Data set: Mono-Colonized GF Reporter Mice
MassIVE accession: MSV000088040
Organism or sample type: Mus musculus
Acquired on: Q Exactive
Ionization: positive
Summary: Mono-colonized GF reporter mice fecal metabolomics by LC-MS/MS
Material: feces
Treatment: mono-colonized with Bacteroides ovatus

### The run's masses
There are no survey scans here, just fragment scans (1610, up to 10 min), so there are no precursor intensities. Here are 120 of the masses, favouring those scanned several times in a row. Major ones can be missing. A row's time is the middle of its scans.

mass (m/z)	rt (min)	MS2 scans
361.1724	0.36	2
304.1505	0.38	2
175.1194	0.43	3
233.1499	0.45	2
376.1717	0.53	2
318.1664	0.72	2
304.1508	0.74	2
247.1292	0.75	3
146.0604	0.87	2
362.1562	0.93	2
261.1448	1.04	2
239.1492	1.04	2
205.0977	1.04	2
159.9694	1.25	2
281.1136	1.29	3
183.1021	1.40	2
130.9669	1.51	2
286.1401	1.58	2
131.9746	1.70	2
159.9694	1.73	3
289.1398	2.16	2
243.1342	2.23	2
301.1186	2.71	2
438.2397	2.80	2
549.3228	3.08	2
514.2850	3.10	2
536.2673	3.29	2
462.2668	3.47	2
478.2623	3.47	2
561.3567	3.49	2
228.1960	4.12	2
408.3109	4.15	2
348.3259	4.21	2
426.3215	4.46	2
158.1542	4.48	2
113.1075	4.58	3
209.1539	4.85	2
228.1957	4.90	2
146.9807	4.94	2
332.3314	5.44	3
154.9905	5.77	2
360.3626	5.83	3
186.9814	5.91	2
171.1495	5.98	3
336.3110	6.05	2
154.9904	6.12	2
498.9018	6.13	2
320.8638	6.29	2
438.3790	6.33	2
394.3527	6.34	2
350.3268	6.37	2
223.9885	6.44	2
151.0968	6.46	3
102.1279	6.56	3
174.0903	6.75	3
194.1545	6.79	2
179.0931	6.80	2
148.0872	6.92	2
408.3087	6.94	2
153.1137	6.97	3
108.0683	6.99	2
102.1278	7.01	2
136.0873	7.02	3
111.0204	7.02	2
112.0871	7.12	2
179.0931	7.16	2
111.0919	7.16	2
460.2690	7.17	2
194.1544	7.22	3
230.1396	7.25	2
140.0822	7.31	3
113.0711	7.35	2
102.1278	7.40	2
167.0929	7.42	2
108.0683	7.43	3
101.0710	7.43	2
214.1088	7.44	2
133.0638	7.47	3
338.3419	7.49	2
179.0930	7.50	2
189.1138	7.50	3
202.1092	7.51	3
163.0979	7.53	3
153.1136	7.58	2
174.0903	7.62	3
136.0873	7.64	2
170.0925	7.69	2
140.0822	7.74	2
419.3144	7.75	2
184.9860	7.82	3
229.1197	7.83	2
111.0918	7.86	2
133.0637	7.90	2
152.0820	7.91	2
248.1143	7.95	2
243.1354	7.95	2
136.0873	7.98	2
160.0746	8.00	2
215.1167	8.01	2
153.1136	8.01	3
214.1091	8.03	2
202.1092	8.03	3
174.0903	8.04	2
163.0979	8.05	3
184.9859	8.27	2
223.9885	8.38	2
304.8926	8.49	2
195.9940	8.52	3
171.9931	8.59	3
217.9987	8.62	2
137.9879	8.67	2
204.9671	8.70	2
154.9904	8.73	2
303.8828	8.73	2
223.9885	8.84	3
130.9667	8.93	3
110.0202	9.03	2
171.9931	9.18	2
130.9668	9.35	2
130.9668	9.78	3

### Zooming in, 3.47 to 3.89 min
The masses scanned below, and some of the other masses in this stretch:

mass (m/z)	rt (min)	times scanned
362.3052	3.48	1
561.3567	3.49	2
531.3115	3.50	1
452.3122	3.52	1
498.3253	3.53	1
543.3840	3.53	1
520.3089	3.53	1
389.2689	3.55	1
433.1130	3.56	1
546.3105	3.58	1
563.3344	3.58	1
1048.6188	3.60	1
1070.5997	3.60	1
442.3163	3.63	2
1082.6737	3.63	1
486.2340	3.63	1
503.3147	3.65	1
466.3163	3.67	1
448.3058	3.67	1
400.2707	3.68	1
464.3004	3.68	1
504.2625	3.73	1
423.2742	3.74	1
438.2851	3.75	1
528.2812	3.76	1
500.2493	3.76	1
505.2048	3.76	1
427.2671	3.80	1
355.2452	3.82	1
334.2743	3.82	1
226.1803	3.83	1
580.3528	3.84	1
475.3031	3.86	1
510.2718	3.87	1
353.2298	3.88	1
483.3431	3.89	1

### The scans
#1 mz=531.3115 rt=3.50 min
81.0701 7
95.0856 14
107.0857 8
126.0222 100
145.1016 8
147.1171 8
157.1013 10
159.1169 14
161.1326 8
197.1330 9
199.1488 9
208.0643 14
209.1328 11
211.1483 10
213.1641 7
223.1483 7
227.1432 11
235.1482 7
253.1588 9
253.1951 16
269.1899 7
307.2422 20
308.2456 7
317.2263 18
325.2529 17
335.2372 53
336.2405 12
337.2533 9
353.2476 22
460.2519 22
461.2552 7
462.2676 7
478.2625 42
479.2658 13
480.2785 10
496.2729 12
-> Tentative composition C26H47N2O7S+. (p = 0.67).
Chance of each structure for C26H43NO7S [M+NH4]+:
  0.14 CC(CCC(=O)NCCS(=O)(=O)O)C1CCC2C3C(=O)C(O)C4CC(O)CCC4(C)C3CCC12C (in silico)
  0.86 none of these
Peak assignments:
  496.2729 C26H42NO6S+ loss of H2O + NH3
  478.2625 C26H40NO5S+ loss of 2 H2O + NH3
  460.2519 C26H38NO4S+
  325.2529 C23H33O+
  269.1899 C19H25O+
  253.1951 C19H25+
  227.1432 C16H19O+
  213.1641 C16H21+
  211.1483 C16H19+
  208.0643 C7H14NO4S+
  199.1488 C15H19+
  197.1330 C15H17+
  161.1326 C12H17+
  159.1169 C12H15+
  157.1013 C12H13+
  147.1171 C11H15+
  145.1016 C11H13+
  126.0222 C2H8NO3S+
  107.0857 C8H11+
  95.0856 C7H11+
  81.0701 C6H9+

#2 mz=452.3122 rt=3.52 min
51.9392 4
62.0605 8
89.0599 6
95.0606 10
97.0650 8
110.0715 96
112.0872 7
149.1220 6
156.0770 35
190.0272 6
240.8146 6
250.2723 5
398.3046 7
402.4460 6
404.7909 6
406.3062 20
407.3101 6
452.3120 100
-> Likely formula C24H41N3O5 ([M+H]+, ion C24H42N3O5+). (p = 0.91). Likely class: Carboxylic acids and derivatives.
Chance of each structure for C24H41N3O5 [M+H]+:
  0.12 O=C(O)CCCCCCCCCCCCCCCCC(=O)NC(Cc1cnc[nH]1)C(=O)O (in silico)
  0.04 O=C(CCCCCCCC1OC1CCCCCCCCO)NC(Cc1cnc[nH]1)C(=O)O (in silico)
  0.84 none of these
Peak assignments:
  452.3120 precursor
  406.3062 C23H40N3O3+ loss of CH2O2
  156.0770 C6H10N3O2+
  112.0872 C5H10N3+
  110.0715 C5H8N3+
  97.0650 C6H9O+
  95.0606 C5H7N2+
  62.0605 C2H8NO+

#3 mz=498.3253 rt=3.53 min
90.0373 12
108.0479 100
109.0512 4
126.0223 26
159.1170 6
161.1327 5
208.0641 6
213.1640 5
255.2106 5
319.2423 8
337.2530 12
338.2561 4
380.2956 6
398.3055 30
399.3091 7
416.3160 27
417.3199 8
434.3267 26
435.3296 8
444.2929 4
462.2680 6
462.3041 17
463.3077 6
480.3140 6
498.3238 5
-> Likely formula C27H47NO5S ([M+H]+, ion C27H48NO5S+). (p = 0.83).
Chance of each structure for C27H47NO5S [M+H]+:
  0.17 CC(CCC(=O)NCCS(C)=O)C1CCC2C3C(O)C(O)C4CC(O)CCC4(C)C3CCC12C (in silico)
  0.05 CC(CCC(=O)NCCS(C)=O)C1CCC2C3C(O)CC4CC(O)CCC4(C)C3CC(O)C12C
  0.78 none of these
Peak assignments:
  498.3238 precursor
  480.3140 C27H46NO4S+ loss of H2O
  462.3041 C27H44NO3S+ loss of 2 H2O
  444.2929 C27H42NO2S+ loss of 3 H2O
  434.3267 C26H44NO4+ loss of CH4OS
  416.3160 C26H42NO3+
  398.3055 C26H40NO2+
  380.2956 C26H38NO+
  337.2530 C24H33O+
  319.2423 C24H31+
  255.2106 C19H27+
  213.1640 C16H21+
  208.0641 C7H14NO4S+
  161.1327 C12H17+
  159.1170 C12H15+
  126.0223 C2H8NO3S+
  108.0479 C3H10NOS+
  90.0373 C3H8NS+

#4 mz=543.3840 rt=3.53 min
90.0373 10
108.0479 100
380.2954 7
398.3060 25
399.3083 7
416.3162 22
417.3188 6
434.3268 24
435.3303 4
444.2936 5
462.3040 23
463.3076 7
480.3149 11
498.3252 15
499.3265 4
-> Tentative composition C29H55N2O5S+. (p = 0.67).
Peak assignments:
  498.3252 C27H48NO5S+ loss of C2H7N
  480.3149 C27H46NO4S+
  462.3040 C27H44NO3S+
  444.2936 C27H42NO2S+
  434.3268 C26H44NO4+
  416.3162 C26H42NO3+
  398.3060 C26H40NO2+
  380.2954 C26H38NO+
  108.0479 C3H10NOS+
  90.0373 C3H8NS+

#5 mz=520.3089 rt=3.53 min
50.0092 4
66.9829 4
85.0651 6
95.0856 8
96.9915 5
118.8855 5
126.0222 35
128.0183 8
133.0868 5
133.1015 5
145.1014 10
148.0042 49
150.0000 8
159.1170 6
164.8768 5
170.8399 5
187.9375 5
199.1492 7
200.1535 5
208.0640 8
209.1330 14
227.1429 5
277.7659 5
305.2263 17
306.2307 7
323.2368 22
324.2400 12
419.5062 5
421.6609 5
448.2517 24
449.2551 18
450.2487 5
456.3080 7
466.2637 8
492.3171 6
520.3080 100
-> Comes out with scan 3, and the two masses fit one molecule, C27H47NO5S, as [M+H]+ there and [M+Na]+ here. The ion is then C27H47NNaO5S+.

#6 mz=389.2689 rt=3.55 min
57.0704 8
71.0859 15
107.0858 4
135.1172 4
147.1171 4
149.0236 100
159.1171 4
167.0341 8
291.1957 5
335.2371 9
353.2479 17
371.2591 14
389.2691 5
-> Ion formula C24H37O4+; adduct and structure open. (p = 0.99).
Peak assignments:
  389.2691 precursor
  371.2591 C24H35O3+ loss of H2O
  353.2479 C24H33O2+ loss of 2 H2O
  335.2371 C24H31O+ loss of 3 H2O
  291.1957 C18H27O3+ loss of C6H10O
  167.0341 C8H7O4+
  159.1171 C12H15+
  149.0236 C8H5O3+
  147.1171 C11H15+
  135.1172 C10H15+
  107.0858 C8H11+
  71.0859 C5H11+
  57.0704 C4H9+

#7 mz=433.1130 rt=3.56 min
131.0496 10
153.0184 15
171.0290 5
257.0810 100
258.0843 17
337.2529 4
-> Ion formula C21H21O10+; adduct and structure open. (p = 1.00).
Peak assignments:
  257.0810 C15H13O4+ loss of C6H8O6
  171.0290 C7H7O5+
  153.0184 C7H5O4+
  131.0496 C9H7O+

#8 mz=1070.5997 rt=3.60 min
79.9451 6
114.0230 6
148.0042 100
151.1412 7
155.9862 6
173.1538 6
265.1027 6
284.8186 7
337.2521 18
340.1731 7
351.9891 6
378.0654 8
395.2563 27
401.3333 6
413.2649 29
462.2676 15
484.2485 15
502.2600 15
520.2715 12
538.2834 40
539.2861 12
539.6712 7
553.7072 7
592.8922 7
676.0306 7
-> Ion formula C52H93N3NaO14S2+; adduct and structure open. This ion alone may not settle the call. (p = 0.98).
Peak assignments:
  173.1538 C10H21O2+
  155.9862 C4H2N3O2S+

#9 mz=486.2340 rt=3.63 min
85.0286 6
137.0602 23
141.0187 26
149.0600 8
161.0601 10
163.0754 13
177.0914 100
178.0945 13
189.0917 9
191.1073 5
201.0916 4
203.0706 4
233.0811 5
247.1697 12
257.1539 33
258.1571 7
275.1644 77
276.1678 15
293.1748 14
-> Likely formula C23H32O10 ([M+NH4]+, ion C23H36NO10+). (p = 0.98).
Peak assignments:
  293.1748 C17H25O4+ loss of C6H11NO6
  275.1644 C17H23O3+
  257.1539 C17H21O2+
  247.1697 C16H23O2+
  233.0811 C13H13O4+
  203.0706 C12H11O3+
  201.0916 C13H13O2+
  191.1073 C12H15O2+
  189.0917 C12H13O2+
  177.0914 C11H13O2+
  163.0754 C10H11O2+
  161.0601 C10H9O2+
  149.0600 C9H9O2+
  141.0187 C6H5O4+
  137.0602 C8H9O2+
  85.0286 C4H5O2+

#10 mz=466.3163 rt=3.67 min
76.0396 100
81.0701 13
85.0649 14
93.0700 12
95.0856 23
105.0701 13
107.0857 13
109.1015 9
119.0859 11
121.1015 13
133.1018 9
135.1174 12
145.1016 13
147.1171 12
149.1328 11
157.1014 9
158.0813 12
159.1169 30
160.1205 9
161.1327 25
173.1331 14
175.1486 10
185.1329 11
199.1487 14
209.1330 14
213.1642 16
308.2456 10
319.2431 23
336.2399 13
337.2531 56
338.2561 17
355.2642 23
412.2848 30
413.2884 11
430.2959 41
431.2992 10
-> Tentatively glycohyocholic acid, CC(CCC(=O)NCC(=O)O)C1CCC2C3C(O)C(O)C4CC(O)CCC4(C)C3CCC12C (C26H43NO6, [M+H]+). (p = 0.67).
Chance of each structure for C26H43NO6 [M+H]+:
  0.67 glycohyocholic acid, CC(CCC(=O)NCC(=O)O)C1CCC2C3C(O)C(O)C4CC(O)CCC4(C)C3CCC12C
  0.33 none of these
Peak assignments:
  430.2959 C26H40NO4+ loss of 2 H2O
  412.2848 C26H38NO3+ loss of 3 H2O
  355.2642 C24H35O2+
  337.2531 C24H33O+
  336.2399 C16H34NO6+ loss of C10H10
  319.2431 C24H31+
  213.1642 C16H21+
  209.1330 C16H17+
  199.1487 C15H19+
  185.1329 C14H17+
  175.1486 C13H19+
  173.1331 C13H17+
  161.1327 C12H17+
  159.1169 C12H15+
  158.0813 C7H12NO3+
  157.1014 C12H13+
  149.1328 C11H17+
  147.1171 C11H15+
  145.1016 C11H13+
  135.1174 C10H15+
  133.1018 C10H13+
  121.1015 C9H13+
  119.0859 C9H11+
  109.1015 C8H13+
  107.0857 C8H11+
  105.0701 C8H9+
  95.0856 C7H11+
  93.0700 C7H9+
  85.0649 C5H9O+
  81.0701 C6H9+
  76.0396 C2H6NO2+

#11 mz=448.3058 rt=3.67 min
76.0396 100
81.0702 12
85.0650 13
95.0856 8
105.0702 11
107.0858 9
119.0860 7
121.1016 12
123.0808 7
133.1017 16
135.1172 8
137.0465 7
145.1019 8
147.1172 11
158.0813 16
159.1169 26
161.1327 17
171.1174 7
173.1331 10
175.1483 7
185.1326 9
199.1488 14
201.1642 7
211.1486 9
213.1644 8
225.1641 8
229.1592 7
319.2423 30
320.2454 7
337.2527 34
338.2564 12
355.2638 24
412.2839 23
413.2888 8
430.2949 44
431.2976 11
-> Elutes with scan 10, and the two masses fit one molecule, C26H43NO6, as [M+H]+ there and [M+H-H2O]+ here. That would make the ion C26H42NO5+.
Chance of each structure for C26H41NO5 [M+H]+:
  0.18 7-oxo-glycolithocholate, CC(CCC(=O)NCC(=O)O)C1CCC2C3C(=O)CC4CC(O)CCC4(C)C3CCC12C
  0.03 CC(CCC(=O)NCC(=O)O)C1CCC2C3CC(=O)C4CC(O)CCC4(C)C3CCC12C (in silico)
  0.79 none of these
Peak assignments:
  430.2949 C26H40NO4+ loss of H2O
  412.2839 C26H38NO3+ loss of 2 H2O
  355.2638 C24H35O2+ loss of C2H7NO3
  337.2527 C24H33O+
  319.2423 C24H31+
  229.1592 C16H21O+
  225.1641 C17H21+
  213.1644 C16H21+
  211.1486 C16H19+
  201.1642 C15H21+
  199.1488 C15H19+
  185.1326 C14H17+
  175.1483 C13H19+
  173.1331 C13H17+
  171.1174 C13H15+
  161.1327 C12H17+
  159.1169 C12H15+
  158.0813 C7H12NO3+
  147.1172 C11H15+
  145.1019 C11H13+
  135.1172 C10H15+
  133.1017 C10H13+
  123.0808 C8H11O+
  121.1016 C9H13+
  119.0860 C9H11+
  107.0858 C8H11+
  105.0702 C8H9+
  95.0856 C7H11+
  85.0650 C5H9O+
  81.0702 C6H9+
  76.0396 C2H6NO2+

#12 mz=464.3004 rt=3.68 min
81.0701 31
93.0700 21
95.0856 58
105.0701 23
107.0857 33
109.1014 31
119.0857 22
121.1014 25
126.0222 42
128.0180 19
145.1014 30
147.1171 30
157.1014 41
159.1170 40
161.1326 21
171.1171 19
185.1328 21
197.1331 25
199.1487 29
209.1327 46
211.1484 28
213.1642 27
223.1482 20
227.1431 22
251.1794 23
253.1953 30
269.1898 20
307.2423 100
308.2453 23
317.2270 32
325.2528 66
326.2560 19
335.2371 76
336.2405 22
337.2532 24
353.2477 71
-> Likely formula C26H41NO6 ([M+H]+, ion C26H42NO6+). (p = 0.94). Likely class: Steroids and steroid derivatives.
Chance of each structure for C26H41NO6 [M+H]+:
  0.11 CC(=CCC(=O)NCC(=O)O)C1CCC2C3C(O)C(O)C4CC(O)CCC4(C)C3CCC12C (in silico)
  0.89 none of these
Peak assignments:
  353.2477 C24H33O2+
  337.2532 C24H33O+
  335.2371 C24H31O+
  325.2528 C23H33O+ loss of C3H9NO5
  317.2270 C24H29+
  307.2423 C23H31+
  269.1898 C19H25O+ loss of C7H17NO5
  253.1953 C19H25+
  251.1794 C19H23+
  227.1431 C16H19O+
  223.1482 C17H19+
  213.1642 C16H21+
  211.1484 C16H19+
  209.1327 C16H17+
  199.1487 C15H19+
  197.1331 C15H17+
  185.1328 C14H17+
  171.1171 C13H15+
  161.1326 C12H17+
  159.1170 C12H15+
  157.1014 C12H13+
  147.1171 C11H15+
  145.1014 C11H13+
  121.1014 C9H13+
  119.0857 C9H11+
  109.1014 C8H13+
  107.0857 C8H11+
  105.0701 C8H9+
  95.0856 C7H11+
  93.0700 C7H9+
  81.0701 C6H9+

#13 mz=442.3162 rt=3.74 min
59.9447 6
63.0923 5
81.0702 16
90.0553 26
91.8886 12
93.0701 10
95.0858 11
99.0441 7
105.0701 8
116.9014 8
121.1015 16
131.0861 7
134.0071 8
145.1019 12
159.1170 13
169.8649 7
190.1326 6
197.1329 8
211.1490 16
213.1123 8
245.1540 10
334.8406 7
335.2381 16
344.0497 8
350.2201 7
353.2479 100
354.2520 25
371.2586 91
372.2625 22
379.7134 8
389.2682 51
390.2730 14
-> Ion formula C24H44NO6+; adduct and structure open. (p = 1.00). Likely class: Steroids and steroid derivatives.
Peak assignments:
  389.2682 C24H37O4+ loss of 2 H2O + NH3
  371.2586 C24H35O3+
  353.2479 C24H33O2+
  213.1123 C11H17O4+
  211.1490 C16H19+
  197.1329 C15H17+
  159.1170 C12H15+
  145.1019 C11H13+
  131.0861 C10H11+
  121.1015 C9H13+
  105.0701 C8H9+
  99.0441 C5H7O2+
  95.0858 C7H11+
  93.0701 C7H9+
  81.0702 C6H9+

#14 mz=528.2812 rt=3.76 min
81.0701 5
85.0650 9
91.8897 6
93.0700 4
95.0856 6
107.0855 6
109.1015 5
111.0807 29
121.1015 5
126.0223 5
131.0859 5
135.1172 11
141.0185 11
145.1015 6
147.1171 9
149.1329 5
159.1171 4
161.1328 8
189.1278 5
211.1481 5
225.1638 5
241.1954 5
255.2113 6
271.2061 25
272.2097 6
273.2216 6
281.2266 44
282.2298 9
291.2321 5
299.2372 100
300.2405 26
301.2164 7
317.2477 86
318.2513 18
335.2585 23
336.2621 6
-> Tentative composition C26H42NO10+. This scan alone may not settle the call. (p = 0.70).
Peak assignments:
  335.2585 C21H35O3+ loss of C5H7NO7
  317.2477 C21H33O2+
  301.2164 C20H29O2+
  299.2372 C21H31O+
  291.2321 C19H31O2+
  281.2266 C21H29+
  273.2216 C19H29O+
  271.2061 C19H27O+
  255.2113 C19H27+
  241.1954 C18H25+
  225.1638 C17H21+
  211.1481 C16H19+
  189.1278 C13H17O+
  161.1328 C12H17+
  159.1171 C12H15+
  149.1329 C11H17+
  147.1171 C11H15+
  145.1015 C11H13+
  141.0185 C6H5O4+
  135.1172 C10H15+
  131.0859 C10H11+
  121.1015 C9H13+
  111.0807 C7H11O+
  109.1015 C8H13+
  107.0855 C8H11+
  95.0856 C7H11+
  93.0700 C7H9+
  85.0650 C5H9O+
  81.0701 C6H9+

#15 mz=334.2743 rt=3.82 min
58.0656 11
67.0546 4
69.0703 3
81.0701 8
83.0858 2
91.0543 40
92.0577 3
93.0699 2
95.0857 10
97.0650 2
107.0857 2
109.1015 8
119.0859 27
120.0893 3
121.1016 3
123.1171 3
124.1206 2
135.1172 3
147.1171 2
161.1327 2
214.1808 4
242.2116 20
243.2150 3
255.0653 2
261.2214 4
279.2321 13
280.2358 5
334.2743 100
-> Likely formula C21H36NO2 ([M]+, ion C21H36NO2+). (p = 0.86).
Chance of each structure for C21H36NO2 [M]+:
  0.15 C[N+](C)(CCCCCCCCCCCC(=O)O)Cc1ccccc1 (in silico)
  0.85 none of these
Peak assignments:
  334.2743 precursor
  279.2321 C18H31O2+ loss of C3H5N
  261.2214 C18H29O+ loss of C3H7NO
  242.2116 C14H28NO2+ loss of C7H8
  214.1808 C12H24NO2+ loss of C9H12
  161.1327 C12H17+ loss of C9H19NO2
  147.1171 C11H15+ loss of C10H21NO2
  135.1172 C10H15+ loss of C11H21NO2
  123.1171 C9H15+
  121.1016 C9H13+
  119.0859 C9H11+
  109.1015 C8H13+
  107.0857 C8H11+
  97.0650 C6H9O+
  95.0857 C7H11+
  93.0699 C7H9+
  91.0543 C7H7+
  83.0858 C6H11+
  81.0701 C6H9+
  69.0703 C5H9+
  67.0546 C5H7+
  58.0656 C3H8N+

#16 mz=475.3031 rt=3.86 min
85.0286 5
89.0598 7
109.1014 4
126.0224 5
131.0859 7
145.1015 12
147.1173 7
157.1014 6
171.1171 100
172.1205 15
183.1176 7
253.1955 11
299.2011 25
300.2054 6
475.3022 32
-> Tentative composition C26H44NaO6+. This ion alone may not settle the call. (p = 0.65).
Peak assignments:
  475.3022 precursor
  253.1955 C19H25+
  183.1176 C14H15+
  171.1171 C13H15+
  157.1014 C12H13+
  147.1173 C11H15+
  145.1015 C11H13+
  131.0859 C10H11+
  109.1014 C8H13+
  85.0286 C4H5O2+

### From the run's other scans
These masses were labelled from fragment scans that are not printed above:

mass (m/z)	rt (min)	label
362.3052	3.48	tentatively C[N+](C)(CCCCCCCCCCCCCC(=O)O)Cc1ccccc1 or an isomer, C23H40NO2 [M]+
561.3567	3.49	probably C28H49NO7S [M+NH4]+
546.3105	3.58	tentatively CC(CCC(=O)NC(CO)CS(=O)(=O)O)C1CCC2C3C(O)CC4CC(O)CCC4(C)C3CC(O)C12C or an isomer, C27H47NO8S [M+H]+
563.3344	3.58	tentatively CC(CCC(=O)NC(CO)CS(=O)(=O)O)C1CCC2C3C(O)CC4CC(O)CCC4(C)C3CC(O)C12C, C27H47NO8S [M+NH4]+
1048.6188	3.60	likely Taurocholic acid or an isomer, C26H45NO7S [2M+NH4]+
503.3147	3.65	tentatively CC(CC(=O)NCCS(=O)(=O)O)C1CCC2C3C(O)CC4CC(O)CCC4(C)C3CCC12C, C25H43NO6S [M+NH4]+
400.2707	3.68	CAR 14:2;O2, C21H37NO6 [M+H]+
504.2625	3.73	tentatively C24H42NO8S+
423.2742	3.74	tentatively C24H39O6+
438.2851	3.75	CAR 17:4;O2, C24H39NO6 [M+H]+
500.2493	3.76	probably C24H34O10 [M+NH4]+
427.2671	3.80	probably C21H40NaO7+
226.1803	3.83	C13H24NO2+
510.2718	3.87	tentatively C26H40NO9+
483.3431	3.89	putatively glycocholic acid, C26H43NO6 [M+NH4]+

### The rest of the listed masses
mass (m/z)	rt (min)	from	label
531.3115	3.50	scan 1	tentatively C26H47N2O7S+
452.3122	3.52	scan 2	probably C24H41N3O5 [M+H]+
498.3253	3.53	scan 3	probably C27H47NO5S [M+H]+
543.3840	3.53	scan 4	tentatively C29H55N2O5S+
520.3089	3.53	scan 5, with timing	probably [M+Na]+ of the molecule that gives 498.3253 (C27H47NO5S)
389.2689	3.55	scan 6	C24H37O4+
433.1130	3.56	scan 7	C21H21O10+
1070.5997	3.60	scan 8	probably C52H93N3NaO14S2+
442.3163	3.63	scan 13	C24H44NO6+
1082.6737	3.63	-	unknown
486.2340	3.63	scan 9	probably C23H32O10 [M+NH4]+
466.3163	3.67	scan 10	tentatively glycohyocholic acid, C26H43NO6 [M+H]+
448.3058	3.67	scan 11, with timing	probably [M+H-H2O]+ of the molecule that gives 466.3163 (tentatively glycohyocholic acid)
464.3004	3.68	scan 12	probably C26H41NO6 [M+H]+
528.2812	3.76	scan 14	tentatively C26H42NO10+
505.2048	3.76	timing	probably [M+Na]+ of the molecule that gives 500.2493 (C24H34O10)
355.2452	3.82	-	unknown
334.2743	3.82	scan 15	probably C21H36NO2 [M]+
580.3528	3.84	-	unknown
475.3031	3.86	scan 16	tentatively C26H44NaO6+
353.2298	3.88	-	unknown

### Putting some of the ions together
- At 3.53 min, 2 masses probably come from one molecule, C27H47NO5S: 498.3253 [M+H]+ and 520.3089 [M+Na]+.
- At 3.67 min, 2 masses probably come from one molecule, tentatively glycohyocholic acid (C26H43NO6): 466.3163 [M+H]+ and 448.3058 [M+H-H2O]+.
- At 3.76 min, 2 masses probably come from one molecule, C24H34O10: 500.2493 [M+NH4]+ and 505.2048 [M+Na]+.